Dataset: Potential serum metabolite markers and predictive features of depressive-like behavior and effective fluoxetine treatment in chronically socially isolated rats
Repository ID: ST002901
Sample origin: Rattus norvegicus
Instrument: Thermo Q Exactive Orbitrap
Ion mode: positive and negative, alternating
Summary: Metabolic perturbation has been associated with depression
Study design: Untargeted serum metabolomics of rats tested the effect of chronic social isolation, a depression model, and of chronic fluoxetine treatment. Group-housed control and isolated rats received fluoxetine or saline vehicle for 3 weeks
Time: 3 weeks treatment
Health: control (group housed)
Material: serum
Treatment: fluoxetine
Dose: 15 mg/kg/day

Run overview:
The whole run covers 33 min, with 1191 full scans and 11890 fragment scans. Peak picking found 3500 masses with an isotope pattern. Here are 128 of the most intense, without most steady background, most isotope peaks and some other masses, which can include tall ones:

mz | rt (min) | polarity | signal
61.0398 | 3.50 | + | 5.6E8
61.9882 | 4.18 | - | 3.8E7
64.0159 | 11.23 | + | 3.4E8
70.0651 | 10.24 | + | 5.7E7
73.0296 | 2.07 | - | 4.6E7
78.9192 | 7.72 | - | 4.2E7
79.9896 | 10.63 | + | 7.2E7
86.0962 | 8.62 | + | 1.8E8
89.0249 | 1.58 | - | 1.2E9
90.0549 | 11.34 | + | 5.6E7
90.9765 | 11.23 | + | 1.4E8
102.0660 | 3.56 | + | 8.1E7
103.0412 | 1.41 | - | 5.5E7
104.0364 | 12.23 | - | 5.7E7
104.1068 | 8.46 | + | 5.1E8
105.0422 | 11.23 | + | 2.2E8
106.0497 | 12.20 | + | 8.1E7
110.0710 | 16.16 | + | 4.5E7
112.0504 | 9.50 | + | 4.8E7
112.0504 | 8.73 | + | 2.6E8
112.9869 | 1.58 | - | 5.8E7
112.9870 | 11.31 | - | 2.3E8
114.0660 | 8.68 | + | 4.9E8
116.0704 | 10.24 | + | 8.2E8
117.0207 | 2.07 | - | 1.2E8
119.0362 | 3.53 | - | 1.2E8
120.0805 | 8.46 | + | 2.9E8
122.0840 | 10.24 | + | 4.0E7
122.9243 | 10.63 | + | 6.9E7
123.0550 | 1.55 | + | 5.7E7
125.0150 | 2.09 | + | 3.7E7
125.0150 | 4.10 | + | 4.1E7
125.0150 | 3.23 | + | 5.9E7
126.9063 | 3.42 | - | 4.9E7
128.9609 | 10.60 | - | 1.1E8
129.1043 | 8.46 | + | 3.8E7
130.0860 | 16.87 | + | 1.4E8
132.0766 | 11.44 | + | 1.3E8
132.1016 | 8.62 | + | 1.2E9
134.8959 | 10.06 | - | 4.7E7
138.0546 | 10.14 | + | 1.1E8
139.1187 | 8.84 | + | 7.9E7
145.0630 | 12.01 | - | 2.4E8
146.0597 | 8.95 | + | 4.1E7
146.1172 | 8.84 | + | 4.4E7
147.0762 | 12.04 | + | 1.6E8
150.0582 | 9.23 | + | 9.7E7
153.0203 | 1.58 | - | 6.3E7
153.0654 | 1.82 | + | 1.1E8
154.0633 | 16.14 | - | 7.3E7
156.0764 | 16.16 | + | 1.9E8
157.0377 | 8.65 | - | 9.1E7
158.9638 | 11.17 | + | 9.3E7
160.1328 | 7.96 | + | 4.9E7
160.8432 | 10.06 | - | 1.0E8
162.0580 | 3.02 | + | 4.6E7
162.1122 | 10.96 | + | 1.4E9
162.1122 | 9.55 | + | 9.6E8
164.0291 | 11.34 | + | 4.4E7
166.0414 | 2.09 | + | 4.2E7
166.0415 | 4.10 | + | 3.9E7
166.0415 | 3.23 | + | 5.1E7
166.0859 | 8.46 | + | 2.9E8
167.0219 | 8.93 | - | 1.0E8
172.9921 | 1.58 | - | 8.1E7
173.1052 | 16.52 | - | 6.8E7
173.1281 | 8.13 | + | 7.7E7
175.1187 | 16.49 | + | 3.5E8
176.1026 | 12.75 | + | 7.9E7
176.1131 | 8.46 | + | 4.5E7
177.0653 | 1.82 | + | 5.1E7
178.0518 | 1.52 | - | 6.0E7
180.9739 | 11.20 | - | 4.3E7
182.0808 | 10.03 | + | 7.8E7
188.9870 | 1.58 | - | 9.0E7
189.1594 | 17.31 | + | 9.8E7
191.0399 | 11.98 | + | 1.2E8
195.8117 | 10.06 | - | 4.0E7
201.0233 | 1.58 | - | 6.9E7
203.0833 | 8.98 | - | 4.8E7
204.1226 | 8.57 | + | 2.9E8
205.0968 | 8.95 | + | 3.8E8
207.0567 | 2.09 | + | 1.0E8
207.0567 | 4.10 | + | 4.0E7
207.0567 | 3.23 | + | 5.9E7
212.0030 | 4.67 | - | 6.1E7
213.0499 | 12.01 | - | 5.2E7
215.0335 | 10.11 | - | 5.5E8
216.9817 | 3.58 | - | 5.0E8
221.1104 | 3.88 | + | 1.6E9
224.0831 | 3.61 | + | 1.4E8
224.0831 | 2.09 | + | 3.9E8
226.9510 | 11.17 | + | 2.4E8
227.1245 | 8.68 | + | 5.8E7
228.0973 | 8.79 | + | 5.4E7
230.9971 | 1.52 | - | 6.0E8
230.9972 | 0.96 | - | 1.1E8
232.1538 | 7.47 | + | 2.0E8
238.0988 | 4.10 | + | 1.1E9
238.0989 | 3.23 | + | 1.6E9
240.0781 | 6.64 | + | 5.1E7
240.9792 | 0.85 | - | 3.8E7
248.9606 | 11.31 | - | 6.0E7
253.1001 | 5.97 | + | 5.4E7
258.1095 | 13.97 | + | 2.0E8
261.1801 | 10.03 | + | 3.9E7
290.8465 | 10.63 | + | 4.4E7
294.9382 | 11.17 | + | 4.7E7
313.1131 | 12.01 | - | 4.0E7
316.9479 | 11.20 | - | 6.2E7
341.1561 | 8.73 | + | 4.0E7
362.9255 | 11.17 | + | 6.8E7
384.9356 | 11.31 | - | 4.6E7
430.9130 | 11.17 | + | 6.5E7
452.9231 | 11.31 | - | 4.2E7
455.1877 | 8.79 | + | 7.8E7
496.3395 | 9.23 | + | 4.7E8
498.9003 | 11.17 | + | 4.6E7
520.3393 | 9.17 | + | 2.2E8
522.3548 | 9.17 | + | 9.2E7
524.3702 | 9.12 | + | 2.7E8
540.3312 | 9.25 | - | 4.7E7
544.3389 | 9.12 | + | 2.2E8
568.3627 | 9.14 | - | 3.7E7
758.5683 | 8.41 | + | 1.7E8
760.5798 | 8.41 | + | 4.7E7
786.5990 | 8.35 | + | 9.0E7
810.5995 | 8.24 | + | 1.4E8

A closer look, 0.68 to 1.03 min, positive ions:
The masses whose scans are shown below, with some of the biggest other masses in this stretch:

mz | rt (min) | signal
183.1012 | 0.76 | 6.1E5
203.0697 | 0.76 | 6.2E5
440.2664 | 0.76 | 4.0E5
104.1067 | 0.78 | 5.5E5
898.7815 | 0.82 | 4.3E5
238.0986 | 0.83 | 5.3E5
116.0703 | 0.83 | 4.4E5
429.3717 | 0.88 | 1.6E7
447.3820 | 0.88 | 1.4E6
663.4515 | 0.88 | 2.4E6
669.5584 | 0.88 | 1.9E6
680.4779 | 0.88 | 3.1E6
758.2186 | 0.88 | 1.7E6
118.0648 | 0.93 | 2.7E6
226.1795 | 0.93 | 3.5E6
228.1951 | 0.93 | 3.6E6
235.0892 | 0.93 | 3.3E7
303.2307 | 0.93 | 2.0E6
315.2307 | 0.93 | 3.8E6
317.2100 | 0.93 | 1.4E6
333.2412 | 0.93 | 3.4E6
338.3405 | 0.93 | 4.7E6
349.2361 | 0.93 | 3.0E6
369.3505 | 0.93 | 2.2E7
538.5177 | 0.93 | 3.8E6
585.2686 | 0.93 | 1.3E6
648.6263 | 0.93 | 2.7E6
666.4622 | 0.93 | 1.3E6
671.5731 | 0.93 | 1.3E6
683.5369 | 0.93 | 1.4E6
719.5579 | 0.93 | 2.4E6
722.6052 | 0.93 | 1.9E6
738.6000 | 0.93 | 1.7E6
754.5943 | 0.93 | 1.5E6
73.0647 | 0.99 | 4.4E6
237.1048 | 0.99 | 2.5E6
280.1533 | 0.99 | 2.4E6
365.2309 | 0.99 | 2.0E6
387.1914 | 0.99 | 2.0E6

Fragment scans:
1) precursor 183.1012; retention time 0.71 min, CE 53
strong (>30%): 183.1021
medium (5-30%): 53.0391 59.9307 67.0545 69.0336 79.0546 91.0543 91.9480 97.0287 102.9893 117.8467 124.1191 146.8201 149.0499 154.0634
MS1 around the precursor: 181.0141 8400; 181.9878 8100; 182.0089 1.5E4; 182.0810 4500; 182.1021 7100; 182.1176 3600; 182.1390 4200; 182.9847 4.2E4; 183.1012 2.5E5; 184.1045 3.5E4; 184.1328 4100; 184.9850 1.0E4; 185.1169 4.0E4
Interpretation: Ion formula C10H15O3+; adduct and structure open. Confidence 0.94.
Peak formulas, by exact mass:
- m/z 53.0391 C4H5+
- m/z 67.0545 C5H7+
- m/z 69.0336 C4H5O+
- m/z 79.0546 C6H7+
- m/z 91.0543 C7H7+ (loss of C3H8O3)
- m/z 97.0287 C5H5O2+ (loss of C5H10O)
- m/z 154.0634 C8H10O3+•
- m/z 183.1021 C10H15O3+ precursor
Chance of each structure for C10H14O3 [M+H]+:
- 0.13 ethyl 2-ethenyl-5-methyl-2,3-dihydrofuran-4-carboxylate, C=CC1CC(C(=O)OCC)=C(C)O1
- 0.09 6-(1-hydroxypentyl)pyran-2-one, CCCCC(O)c1cccc(=O)o1
- 0.08 2-(2-hydroxypent-4-enyl)-2H-pyran-5-one, C=CCC(O)CC1C=CC(=O)CO1
- 0.70 other

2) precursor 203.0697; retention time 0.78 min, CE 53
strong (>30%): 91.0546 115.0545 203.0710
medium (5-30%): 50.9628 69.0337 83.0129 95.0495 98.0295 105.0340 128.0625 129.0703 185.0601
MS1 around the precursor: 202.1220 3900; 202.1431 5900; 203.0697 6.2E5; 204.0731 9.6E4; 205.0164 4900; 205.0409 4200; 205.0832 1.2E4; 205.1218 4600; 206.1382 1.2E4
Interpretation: Ion formula C12H11O3+; adduct and structure open. Confidence 1.00.
Peak formulas, by exact mass:
- m/z 69.0337 C4H5O+
- m/z 83.0129 C4H3O2+
- m/z 91.0546 C7H7+
- m/z 95.0495 C6H7O+
- m/z 105.0340 C7H5O+ (loss of C5H6O2)
- m/z 115.0545 C9H7+ (loss of C3H4O3)
- m/z 128.0625 C10H8+•
- m/z 129.0703 C10H9+ (loss of C2H2O3)
- m/z 185.0601 C12H9O2+ (loss of H2O)
- m/z 203.0710 C12H11O3+ precursor

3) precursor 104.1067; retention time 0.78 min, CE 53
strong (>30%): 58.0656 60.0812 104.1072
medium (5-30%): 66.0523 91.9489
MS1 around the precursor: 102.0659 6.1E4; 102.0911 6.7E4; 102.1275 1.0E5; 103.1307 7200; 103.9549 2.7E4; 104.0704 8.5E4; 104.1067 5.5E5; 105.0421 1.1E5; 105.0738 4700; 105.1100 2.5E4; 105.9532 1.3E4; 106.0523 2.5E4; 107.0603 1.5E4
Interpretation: Ion formula C5H14NO+; adduct and structure open. Confidence 1.00. Likely class: Organonitrogen compounds.
Peak formulas, by exact mass:
- m/z 58.0656 C3H8N+ (loss of C2H6O)
- m/z 60.0812 C3H10N+ (loss of C2H4O)
- m/z 104.1072 C5H14NO+ precursor

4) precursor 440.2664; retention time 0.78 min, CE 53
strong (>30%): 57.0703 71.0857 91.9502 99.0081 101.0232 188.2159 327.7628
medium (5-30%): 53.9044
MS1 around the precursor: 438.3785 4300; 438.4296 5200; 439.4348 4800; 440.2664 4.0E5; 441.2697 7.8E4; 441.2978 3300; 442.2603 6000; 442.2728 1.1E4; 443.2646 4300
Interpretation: [M+NH4]+ of C20H38O7S; best candidate, uncertain: Docusate, CCCCC(CC)COC(=O)CC(C(=O)OCC(CC)CCCC)S(=O)(=O)O. Confidence 0.56. Likely class: Fatty Acyls.
Peak formulas, by exact mass:
- m/z 57.0703 C4H9+
- m/z 71.0857 C5H11+
- m/z 99.0081 C4H3O3+
- m/z 101.0232 C4H5O3+
Chance of each structure for C20H38O7S [M+NH4]+:
- 0.56 Docusate, CCCCC(CC)COC(=O)CC(C(=O)OCC(CC)CCCC)S(=O)(=O)O
- 0.04 1,4-dioctoxy-1,4-dioxobutane-2-sulfonic acid, CCCCCCCCOC(=O)CC(C(=O)OCCCCCCCC)S(=O)(=O)O
- 0.04 4-hexadecoxy-4-oxo-3-sulfobutanoic acid, CCCCCCCCCCCCCCCCOC(=O)C(CC(=O)O)S(=O)(=O)O
- 0.03 4-hexadecoxy-4-oxo-2-sulfobutanoic acid, CCCCCCCCCCCCCCCCOC(=O)CC(C(=O)O)S(=O)(=O)O
- 0.33 other

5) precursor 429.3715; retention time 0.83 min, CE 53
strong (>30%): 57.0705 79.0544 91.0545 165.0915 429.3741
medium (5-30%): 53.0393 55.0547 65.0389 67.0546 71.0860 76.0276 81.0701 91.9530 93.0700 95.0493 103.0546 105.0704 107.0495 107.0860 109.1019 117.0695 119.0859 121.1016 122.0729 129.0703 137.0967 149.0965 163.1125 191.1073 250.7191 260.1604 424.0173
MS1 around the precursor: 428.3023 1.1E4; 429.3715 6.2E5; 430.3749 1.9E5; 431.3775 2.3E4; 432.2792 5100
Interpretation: Ion formula C29H49O2+; adduct and structure open. Confidence 0.97.
Peak formulas, by exact mass:
- m/z 53.0393 C4H5+
- m/z 55.0547 C4H7+
- m/z 57.0705 C4H9+
- m/z 65.0389 C5H5+
- m/z 67.0546 C5H7+
- m/z 71.0860 C5H11+
- m/z 79.0544 C6H7+
- m/z 81.0701 C6H9+
- m/z 91.0545 C7H7+
- m/z 93.0700 C7H9+
- m/z 95.0493 C6H7O+
- m/z 103.0546 C8H7+
- m/z 105.0704 C8H9+
- m/z 107.0495 C7H7O+
- m/z 107.0860 C8H11+
- m/z 109.1019 C8H13+
- m/z 117.0695 C9H9+
- m/z 119.0859 C9H11+
- m/z 121.1016 C9H13+
- m/z 122.0729 C8H10O+•
- m/z 129.0703 C10H9+
- m/z 137.0967 C9H13O+
- m/z 149.0965 C10H13O+
- m/z 163.1125 C11H15O+
- m/z 165.0915 C10H13O2+
- m/z 191.1073 C12H15O2+
- m/z 429.3741 C29H49O2+ precursor

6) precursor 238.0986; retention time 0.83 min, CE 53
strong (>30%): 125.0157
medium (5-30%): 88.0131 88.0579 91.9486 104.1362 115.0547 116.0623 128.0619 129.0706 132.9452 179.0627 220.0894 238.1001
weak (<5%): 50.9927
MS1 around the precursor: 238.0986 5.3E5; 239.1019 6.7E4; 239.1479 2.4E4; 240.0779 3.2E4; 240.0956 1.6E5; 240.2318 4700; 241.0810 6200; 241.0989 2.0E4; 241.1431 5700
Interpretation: Ion formula C13H17ClNO+; adduct and structure open. Confidence 1.00. Likely class: Benzene and substituted derivatives.
Peak formulas, by exact mass:
- m/z 115.0547 C9H7+
- m/z 125.0157 C7H6Cl+
- m/z 129.0706 C10H9+
- m/z 179.0627 C11H12Cl+ (loss of C2H5NO)
- m/z 220.0894 C13H15ClN+ (loss of H2O)
- m/z 238.1001 C13H17ClNO+ precursor

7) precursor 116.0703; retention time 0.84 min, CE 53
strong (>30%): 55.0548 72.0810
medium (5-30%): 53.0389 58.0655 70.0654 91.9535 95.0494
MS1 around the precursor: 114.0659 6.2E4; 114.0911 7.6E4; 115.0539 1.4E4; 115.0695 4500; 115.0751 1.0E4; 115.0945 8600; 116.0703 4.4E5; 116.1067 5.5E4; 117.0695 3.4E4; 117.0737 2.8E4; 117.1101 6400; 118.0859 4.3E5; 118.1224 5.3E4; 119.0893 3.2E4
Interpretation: Ion formula C5H10NO2+; adduct and structure open. Confidence 0.98.
Peak formulas, by exact mass:
- m/z 53.0389 C4H5+ (loss of CH5NO2)
- m/z 55.0548 C4H7+ (loss of CH3NO2)
- m/z 58.0655 C3H8N+ (loss of C2H2O2)
- m/z 70.0654 C4H8N+ (loss of CH2O2)
- m/z 72.0810 C4H10N+ (loss of CO2)

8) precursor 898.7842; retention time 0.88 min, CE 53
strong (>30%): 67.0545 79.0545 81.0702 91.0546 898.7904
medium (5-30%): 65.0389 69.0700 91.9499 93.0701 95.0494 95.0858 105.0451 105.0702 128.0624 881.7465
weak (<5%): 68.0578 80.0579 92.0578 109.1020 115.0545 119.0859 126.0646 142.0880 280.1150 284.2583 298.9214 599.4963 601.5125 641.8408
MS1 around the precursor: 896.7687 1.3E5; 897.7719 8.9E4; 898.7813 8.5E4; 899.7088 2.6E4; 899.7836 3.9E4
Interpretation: Ion C57H104NO6+, likely [M+NH4]+ of C57H100O6; structure open. Confidence 0.94. Likely class: Glycerolipids.
Peak formulas, by exact mass:
- m/z 65.0389 C5H5+
- m/z 67.0545 C5H7+
- m/z 69.0700 C5H9+
- m/z 79.0545 C6H7+
- m/z 81.0702 C6H9+
- m/z 91.0546 C7H7+
- m/z 93.0701 C7H9+
- m/z 95.0494 C6H7O+
- m/z 95.0858 C7H11+
- m/z 105.0702 C8H9+
- m/z 115.0545 C9H7+
- m/z 898.7904 C57H104NO6+ precursor

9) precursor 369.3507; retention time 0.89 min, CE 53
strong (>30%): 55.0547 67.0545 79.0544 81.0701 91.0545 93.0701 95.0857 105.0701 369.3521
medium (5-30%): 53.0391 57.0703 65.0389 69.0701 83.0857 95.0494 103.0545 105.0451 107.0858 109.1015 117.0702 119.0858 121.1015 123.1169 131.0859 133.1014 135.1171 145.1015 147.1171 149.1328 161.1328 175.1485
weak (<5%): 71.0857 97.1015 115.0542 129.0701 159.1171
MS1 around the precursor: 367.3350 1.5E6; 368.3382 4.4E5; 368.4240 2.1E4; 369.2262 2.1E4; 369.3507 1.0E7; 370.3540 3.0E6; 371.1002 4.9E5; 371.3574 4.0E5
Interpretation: Ion formula C27H45+; adduct and structure open. Confidence 0.98.
Peak formulas, by exact mass:
- m/z 53.0391 C4H5+
- m/z 55.0547 C4H7+
- m/z 57.0703 C4H9+
- m/z 65.0389 C5H5+
- m/z 67.0545 C5H7+
- m/z 69.0701 C5H9+
- m/z 71.0857 C5H11+
- m/z 79.0544 C6H7+
- m/z 81.0701 C6H9+
- m/z 83.0857 C6H11+
- m/z 91.0545 C7H7+
- m/z 93.0701 C7H9+
- m/z 95.0857 C7H11+
- m/z 97.1015 C7H13+
- m/z 103.0545 C8H7+
- m/z 105.0701 C8H9+
- m/z 107.0858 C8H11+
- m/z 109.1015 C8H13+
- m/z 115.0542 C9H7+
- m/z 117.0702 C9H9+
- m/z 119.0858 C9H11+
- m/z 121.1015 C9H13+
- m/z 123.1169 C9H15+
- m/z 129.0701 C10H9+
- m/z 131.0859 C10H11+
- m/z 133.1014 C10H13+
- m/z 135.1171 C10H15+
- m/z 145.1015 C11H13+
- m/z 147.1171 C11H15+
- m/z 149.1328 C11H17+
- m/z 159.1171 C12H15+
- m/z 161.1328 C12H17+
- m/z 175.1485 C13H19+
- m/z 369.3521 C27H45+ precursor

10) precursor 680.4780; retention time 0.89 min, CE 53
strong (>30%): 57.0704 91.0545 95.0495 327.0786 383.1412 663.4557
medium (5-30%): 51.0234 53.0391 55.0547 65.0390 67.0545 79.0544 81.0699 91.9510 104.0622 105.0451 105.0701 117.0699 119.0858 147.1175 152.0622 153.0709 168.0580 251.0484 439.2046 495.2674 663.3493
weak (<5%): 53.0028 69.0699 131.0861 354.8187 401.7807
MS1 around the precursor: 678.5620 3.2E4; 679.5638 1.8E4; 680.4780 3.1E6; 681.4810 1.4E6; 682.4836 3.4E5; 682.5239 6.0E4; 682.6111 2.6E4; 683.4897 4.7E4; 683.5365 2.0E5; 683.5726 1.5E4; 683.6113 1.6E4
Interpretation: Ion formula C42H67NO4P+; adduct and structure open. Confidence 0.92. Likely class: Organic phosphoric acids and derivatives.
Peak formulas, by exact mass:
- m/z 51.0234 C4H3+
- m/z 53.0028 C3HO+
- m/z 53.0391 C4H5+
- m/z 55.0547 C4H7+
- m/z 57.0704 C4H9+
- m/z 65.0390 C5H5+
- m/z 67.0545 C5H7+
- m/z 69.0699 C5H9+
- m/z 79.0544 C6H7+
- m/z 81.0699 C6H9+
- m/z 91.0545 C7H7+
- m/z 95.0495 C6H7O+
- m/z 105.0701 C8H9+
- m/z 117.0699 C9H9+
- m/z 119.0858 C9H11+
- m/z 147.1175 C11H15+
- m/z 153.0709 C12H9+
- m/z 251.0484 C12H12O4P+
- m/z 327.0786 C18H16O4P+
- m/z 383.1412 C22H24O4P+
- m/z 439.2046 C26H32O4P+
- m/z 495.2674 C30H40O4P+
- m/z 663.4557 C42H64O4P+ (loss of NH3)

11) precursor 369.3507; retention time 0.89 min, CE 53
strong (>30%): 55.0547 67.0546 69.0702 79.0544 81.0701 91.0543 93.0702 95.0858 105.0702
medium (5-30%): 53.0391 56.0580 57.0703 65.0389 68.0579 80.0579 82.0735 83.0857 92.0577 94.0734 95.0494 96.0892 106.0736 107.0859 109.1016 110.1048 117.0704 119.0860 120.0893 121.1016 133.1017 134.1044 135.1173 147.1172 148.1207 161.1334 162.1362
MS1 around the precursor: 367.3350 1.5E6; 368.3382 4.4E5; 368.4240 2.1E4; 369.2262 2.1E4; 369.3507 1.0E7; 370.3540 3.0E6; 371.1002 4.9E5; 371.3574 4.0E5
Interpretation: Ion formula C27H45+; adduct and structure open. Confidence 0.98.
Peak formulas, by exact mass:
- m/z 53.0391 C4H5+
- m/z 55.0547 C4H7+
- m/z 57.0703 C4H9+
- m/z 65.0389 C5H5+
- m/z 67.0546 C5H7+
- m/z 69.0702 C5H9+
- m/z 79.0544 C6H7+
- m/z 81.0701 C6H9+
- m/z 83.0857 C6H11+
- m/z 91.0543 C7H7+
- m/z 93.0702 C7H9+
- m/z 95.0858 C7H11+
- m/z 105.0702 C8H9+
- m/z 107.0859 C8H11+
- m/z 109.1016 C8H13+
- m/z 117.0704 C9H9+
- m/z 119.0860 C9H11+
- m/z 121.1016 C9H13+
- m/z 133.1017 C10H13+
- m/z 135.1173 C10H15+
- m/z 147.1172 C11H15+
- m/z 161.1334 C12H17+

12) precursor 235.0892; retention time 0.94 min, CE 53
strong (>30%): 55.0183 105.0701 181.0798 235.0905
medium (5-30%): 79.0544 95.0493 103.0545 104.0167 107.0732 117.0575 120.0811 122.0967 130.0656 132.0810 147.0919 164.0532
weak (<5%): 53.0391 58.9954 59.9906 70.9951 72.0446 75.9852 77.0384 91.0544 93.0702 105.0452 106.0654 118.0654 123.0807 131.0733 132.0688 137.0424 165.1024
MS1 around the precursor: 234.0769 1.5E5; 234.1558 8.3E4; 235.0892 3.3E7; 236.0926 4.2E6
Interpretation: Ion C12H15N2OS+, likely [M+H]+ of C12H14N2OS; structure open. Confidence 0.95. Likely class: Benzene and substituted derivatives.
Peak formulas, by exact mass:
- m/z 55.0183 C3H3O+
- m/z 59.9906 CH2NS+
- m/z 79.0544 C6H7+
- m/z 91.0544 C7H7+
- m/z 95.0493 C6H7O+
- m/z 103.0545 C8H7+
- m/z 104.0167 C3H6NOS+
- m/z 105.0701 C8H9+
- m/z 107.0732 C7H9N+•
- m/z 120.0811 C8H10N+
- m/z 122.0967 C8H12N+
- m/z 130.0656 C9H8N+
- m/z 132.0810 C9H10N+
- m/z 147.0919 C9H11N2+ (loss of C3H4OS)
- m/z 164.0532 C9H10NS+ (loss of C3H5NO)
- m/z 181.0798 C9H13N2S+ (loss of C3H2O)
- m/z 235.0905 C12H15N2OS+ precursor
Chance of each structure for C12H14N2OS [M+H]+:
- 0.49 2-(2,6-dimethylphenyl)imino-1,3-thiazinan-4-one, Cc1cccc(C)c1N=C1NC(=O)CCS1
- 0.13 2-(2,4-dimethylphenyl)imino-1,3-thiazinan-4-one, Cc1ccc(N=C2NC(=O)CCS2)c(C)c1
- 0.38 other

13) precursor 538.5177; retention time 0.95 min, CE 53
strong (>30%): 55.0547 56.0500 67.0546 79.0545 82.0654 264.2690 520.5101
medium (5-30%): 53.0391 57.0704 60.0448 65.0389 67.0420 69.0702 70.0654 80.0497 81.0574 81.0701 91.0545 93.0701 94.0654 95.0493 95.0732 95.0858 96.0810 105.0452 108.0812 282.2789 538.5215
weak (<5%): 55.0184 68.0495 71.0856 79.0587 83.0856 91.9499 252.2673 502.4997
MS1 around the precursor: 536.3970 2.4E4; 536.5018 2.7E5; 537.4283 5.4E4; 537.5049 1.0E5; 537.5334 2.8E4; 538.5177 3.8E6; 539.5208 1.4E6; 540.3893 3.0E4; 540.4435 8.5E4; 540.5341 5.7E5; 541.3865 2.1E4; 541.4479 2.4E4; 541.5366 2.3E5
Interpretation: Lipid: Cer 18:1;O2/16:0 (C34H67NO3, [M+H]+).
Peak formulas, by exact mass:
- m/z 53.0391 C4H5+
- m/z 55.0547 C4H7+
- m/z 56.0500 C3H6N+
- m/z 57.0704 C4H9+
- m/z 60.0448 C2H6NO+
- m/z 65.0389 C5H5+
- m/z 67.0546 C5H7+
- m/z 69.0702 C5H9+
- m/z 70.0654 C4H8N+
- m/z 79.0545 C6H7+
- m/z 80.0497 C5H6N+
- m/z 81.0701 C6H9+
- m/z 82.0654 C5H8N+
- m/z 83.0856 C6H11+
- m/z 91.0545 C7H7+
- m/z 93.0701 C7H9+
- m/z 94.0654 C6H8N+
- m/z 95.0493 C6H7O+
- m/z 95.0858 C7H11+
- m/z 96.0810 C6H10N+
- m/z 108.0812 C7H10N+
- m/z 264.2690 C18H34N+
- m/z 502.4997 C34H64NO+ (loss of 2 H2O)
- m/z 520.5101 C34H66NO2+ (loss of H2O)
- m/z 538.5215 C34H68NO3+ precursor

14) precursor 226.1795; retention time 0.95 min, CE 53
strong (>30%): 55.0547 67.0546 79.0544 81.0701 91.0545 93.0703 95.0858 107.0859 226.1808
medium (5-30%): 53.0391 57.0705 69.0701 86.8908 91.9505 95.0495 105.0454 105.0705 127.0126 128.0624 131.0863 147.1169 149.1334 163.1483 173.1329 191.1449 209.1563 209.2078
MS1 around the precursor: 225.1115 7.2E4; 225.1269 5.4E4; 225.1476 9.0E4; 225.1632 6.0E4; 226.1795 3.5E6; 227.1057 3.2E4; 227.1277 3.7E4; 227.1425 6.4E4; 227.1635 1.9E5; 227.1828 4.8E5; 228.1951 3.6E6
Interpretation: Ion formula C13H24NO2+; adduct and structure open. Confidence 1.00.
Peak formulas, by exact mass:
- m/z 53.0391 C4H5+
- m/z 55.0547 C4H7+
- m/z 57.0705 C4H9+
- m/z 67.0546 C5H7+
- m/z 69.0701 C5H9+
- m/z 79.0544 C6H7+
- m/z 81.0701 C6H9+
- m/z 91.0545 C7H7+
- m/z 93.0703 C7H9+
- m/z 95.0495 C6H7O+
- m/z 95.0858 C7H11+
- m/z 105.0705 C8H9+
- m/z 107.0859 C8H11+
- m/z 131.0863 C10H11+
- m/z 147.1169 C11H15+
- m/z 149.1334 C11H17+ (loss of C2H7NO2)
- m/z 163.1483 C12H19+ (loss of CH5NO2)
- m/z 173.1329 C13H17+ (loss of 2 H2O + NH3)
- m/z 226.1808 C13H24NO2+ precursor

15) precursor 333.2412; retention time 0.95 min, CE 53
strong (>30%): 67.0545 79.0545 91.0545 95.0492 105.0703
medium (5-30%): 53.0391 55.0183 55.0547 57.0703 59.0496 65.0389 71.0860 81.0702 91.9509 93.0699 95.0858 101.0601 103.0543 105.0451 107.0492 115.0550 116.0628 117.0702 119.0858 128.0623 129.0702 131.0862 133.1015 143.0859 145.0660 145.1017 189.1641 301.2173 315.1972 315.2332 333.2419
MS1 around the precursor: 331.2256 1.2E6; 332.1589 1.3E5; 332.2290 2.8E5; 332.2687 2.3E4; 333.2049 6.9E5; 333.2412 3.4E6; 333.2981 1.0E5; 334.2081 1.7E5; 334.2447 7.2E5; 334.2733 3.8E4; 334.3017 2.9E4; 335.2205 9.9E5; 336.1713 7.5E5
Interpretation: Level 3: related to the [M+H]+ ion of Dihydrotestosterone, CC12CCC3C(CCC4CC(=O)CCC43C)C1CCC2O, with +C2H2O (+42.0106 Da). (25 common, 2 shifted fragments) So [M+H]+ of C21H32O3. The link is tentative.
Peak formulas, by exact mass:
- m/z 53.0391 C4H5+
- m/z 55.0183 C3H3O+
- m/z 55.0547 C4H7+
- m/z 65.0389 C5H5+
- m/z 67.0545 C5H7+
- m/z 79.0545 C6H7+
- m/z 81.0702 C6H9+
- m/z 91.0545 C7H7+
- m/z 93.0699 C7H9+
- m/z 95.0492 C6H7O+
- m/z 95.0858 C7H11+
- m/z 103.0543 C8H7+
- m/z 105.0703 C8H9+
- m/z 107.0492 C7H7O+
- m/z 115.0550 C9H7+
- m/z 117.0702 C9H9+
- m/z 119.0858 C9H11+
- m/z 128.0623 C10H8+•
- m/z 129.0702 C10H9+
- m/z 131.0862 C10H11+
- m/z 133.1015 C10H13+
- m/z 143.0859 C11H11+
- m/z 145.0660 C10H9O+
- m/z 145.1017 C11H13+
- m/z 333.2419 C21H33O3+ precursor

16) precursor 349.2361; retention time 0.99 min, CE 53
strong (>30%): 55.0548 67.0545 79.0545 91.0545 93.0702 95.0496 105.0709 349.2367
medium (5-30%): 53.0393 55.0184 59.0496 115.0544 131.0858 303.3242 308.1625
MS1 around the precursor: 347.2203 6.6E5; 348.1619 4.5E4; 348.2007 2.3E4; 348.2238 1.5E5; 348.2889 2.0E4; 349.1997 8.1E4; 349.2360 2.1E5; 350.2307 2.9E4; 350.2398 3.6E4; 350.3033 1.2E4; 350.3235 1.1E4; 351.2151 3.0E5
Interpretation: Ion C21H33O4+, likely [M+H]+ of C21H32O4; structure open. Confidence 0.72.
Peak formulas, by exact mass:
- m/z 53.0393 C4H5+
- m/z 55.0184 C3H3O+
- m/z 55.0548 C4H7+
- m/z 59.0496 C3H7O+
- m/z 67.0545 C5H7+
- m/z 79.0545 C6H7+
- m/z 91.0545 C7H7+
- m/z 93.0702 C7H9+
- m/z 95.0496 C6H7O+
- m/z 105.0709 C8H9+
- m/z 115.0544 C9H7+
- m/z 131.0858 C10H11+
- m/z 349.2367 C21H33O4+ precursor

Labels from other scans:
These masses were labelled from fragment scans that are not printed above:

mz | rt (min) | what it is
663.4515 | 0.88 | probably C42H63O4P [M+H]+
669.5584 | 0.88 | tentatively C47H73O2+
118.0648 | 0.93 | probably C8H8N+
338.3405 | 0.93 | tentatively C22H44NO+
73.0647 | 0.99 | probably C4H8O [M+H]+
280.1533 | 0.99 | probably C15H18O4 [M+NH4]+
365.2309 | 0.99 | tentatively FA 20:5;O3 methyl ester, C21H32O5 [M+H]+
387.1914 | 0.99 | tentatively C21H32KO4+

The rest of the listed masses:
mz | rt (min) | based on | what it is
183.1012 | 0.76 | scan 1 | C10H15O3+
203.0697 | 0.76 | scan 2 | C12H11O3+
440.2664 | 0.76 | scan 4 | tentatively Docusate, C20H38O7S [M+NH4]+, usually a lab contaminant
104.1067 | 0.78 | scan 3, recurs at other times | C5H14NO+ (perhaps background, or a peak's tail)
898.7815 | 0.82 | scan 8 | probably C57H100O6 [M+NH4]+
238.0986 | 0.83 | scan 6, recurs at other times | C13H17ClNO+ (perhaps background, or a peak's tail)
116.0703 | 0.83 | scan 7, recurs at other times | C5H10NO2+ (perhaps background, or a peak's tail)
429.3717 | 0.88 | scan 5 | C29H49O2+
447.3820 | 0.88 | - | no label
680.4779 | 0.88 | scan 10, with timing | probably [M+NH4]+ of the molecule that gives 663.4515 (C42H63O4P)
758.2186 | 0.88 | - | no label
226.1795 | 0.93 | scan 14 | C13H24NO2+
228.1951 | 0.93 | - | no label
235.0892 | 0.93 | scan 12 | probably C12H14N2OS [M+H]+
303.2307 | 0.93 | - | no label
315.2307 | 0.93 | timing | probably [M+H-H2O]+ of the molecule that gives 333.2412 (C21H32O3)
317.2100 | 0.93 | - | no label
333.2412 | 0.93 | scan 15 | probably C21H32O3 [M+H]+
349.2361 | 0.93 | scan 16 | probably C21H32O4 [M+H]+
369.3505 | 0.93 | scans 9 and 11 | C27H45+
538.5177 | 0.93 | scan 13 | Cer 18:1;O2/16:0, C34H67NO3 [M+H]+
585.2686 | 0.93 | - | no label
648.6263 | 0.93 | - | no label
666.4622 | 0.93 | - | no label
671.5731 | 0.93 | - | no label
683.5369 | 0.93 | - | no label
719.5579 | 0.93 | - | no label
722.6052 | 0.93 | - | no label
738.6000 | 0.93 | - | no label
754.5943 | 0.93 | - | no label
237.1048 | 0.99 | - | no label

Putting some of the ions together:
- At 0.88 min, 2 masses probably come from one molecule, C42H63O4P: 663.4515 [M+H]+ and 680.4779 [M+NH4]+.
- At 0.93 min, 2 masses probably come from one molecule, C21H32O3: 333.2412 [M+H]+ and 315.2307 [M+H-H2O]+.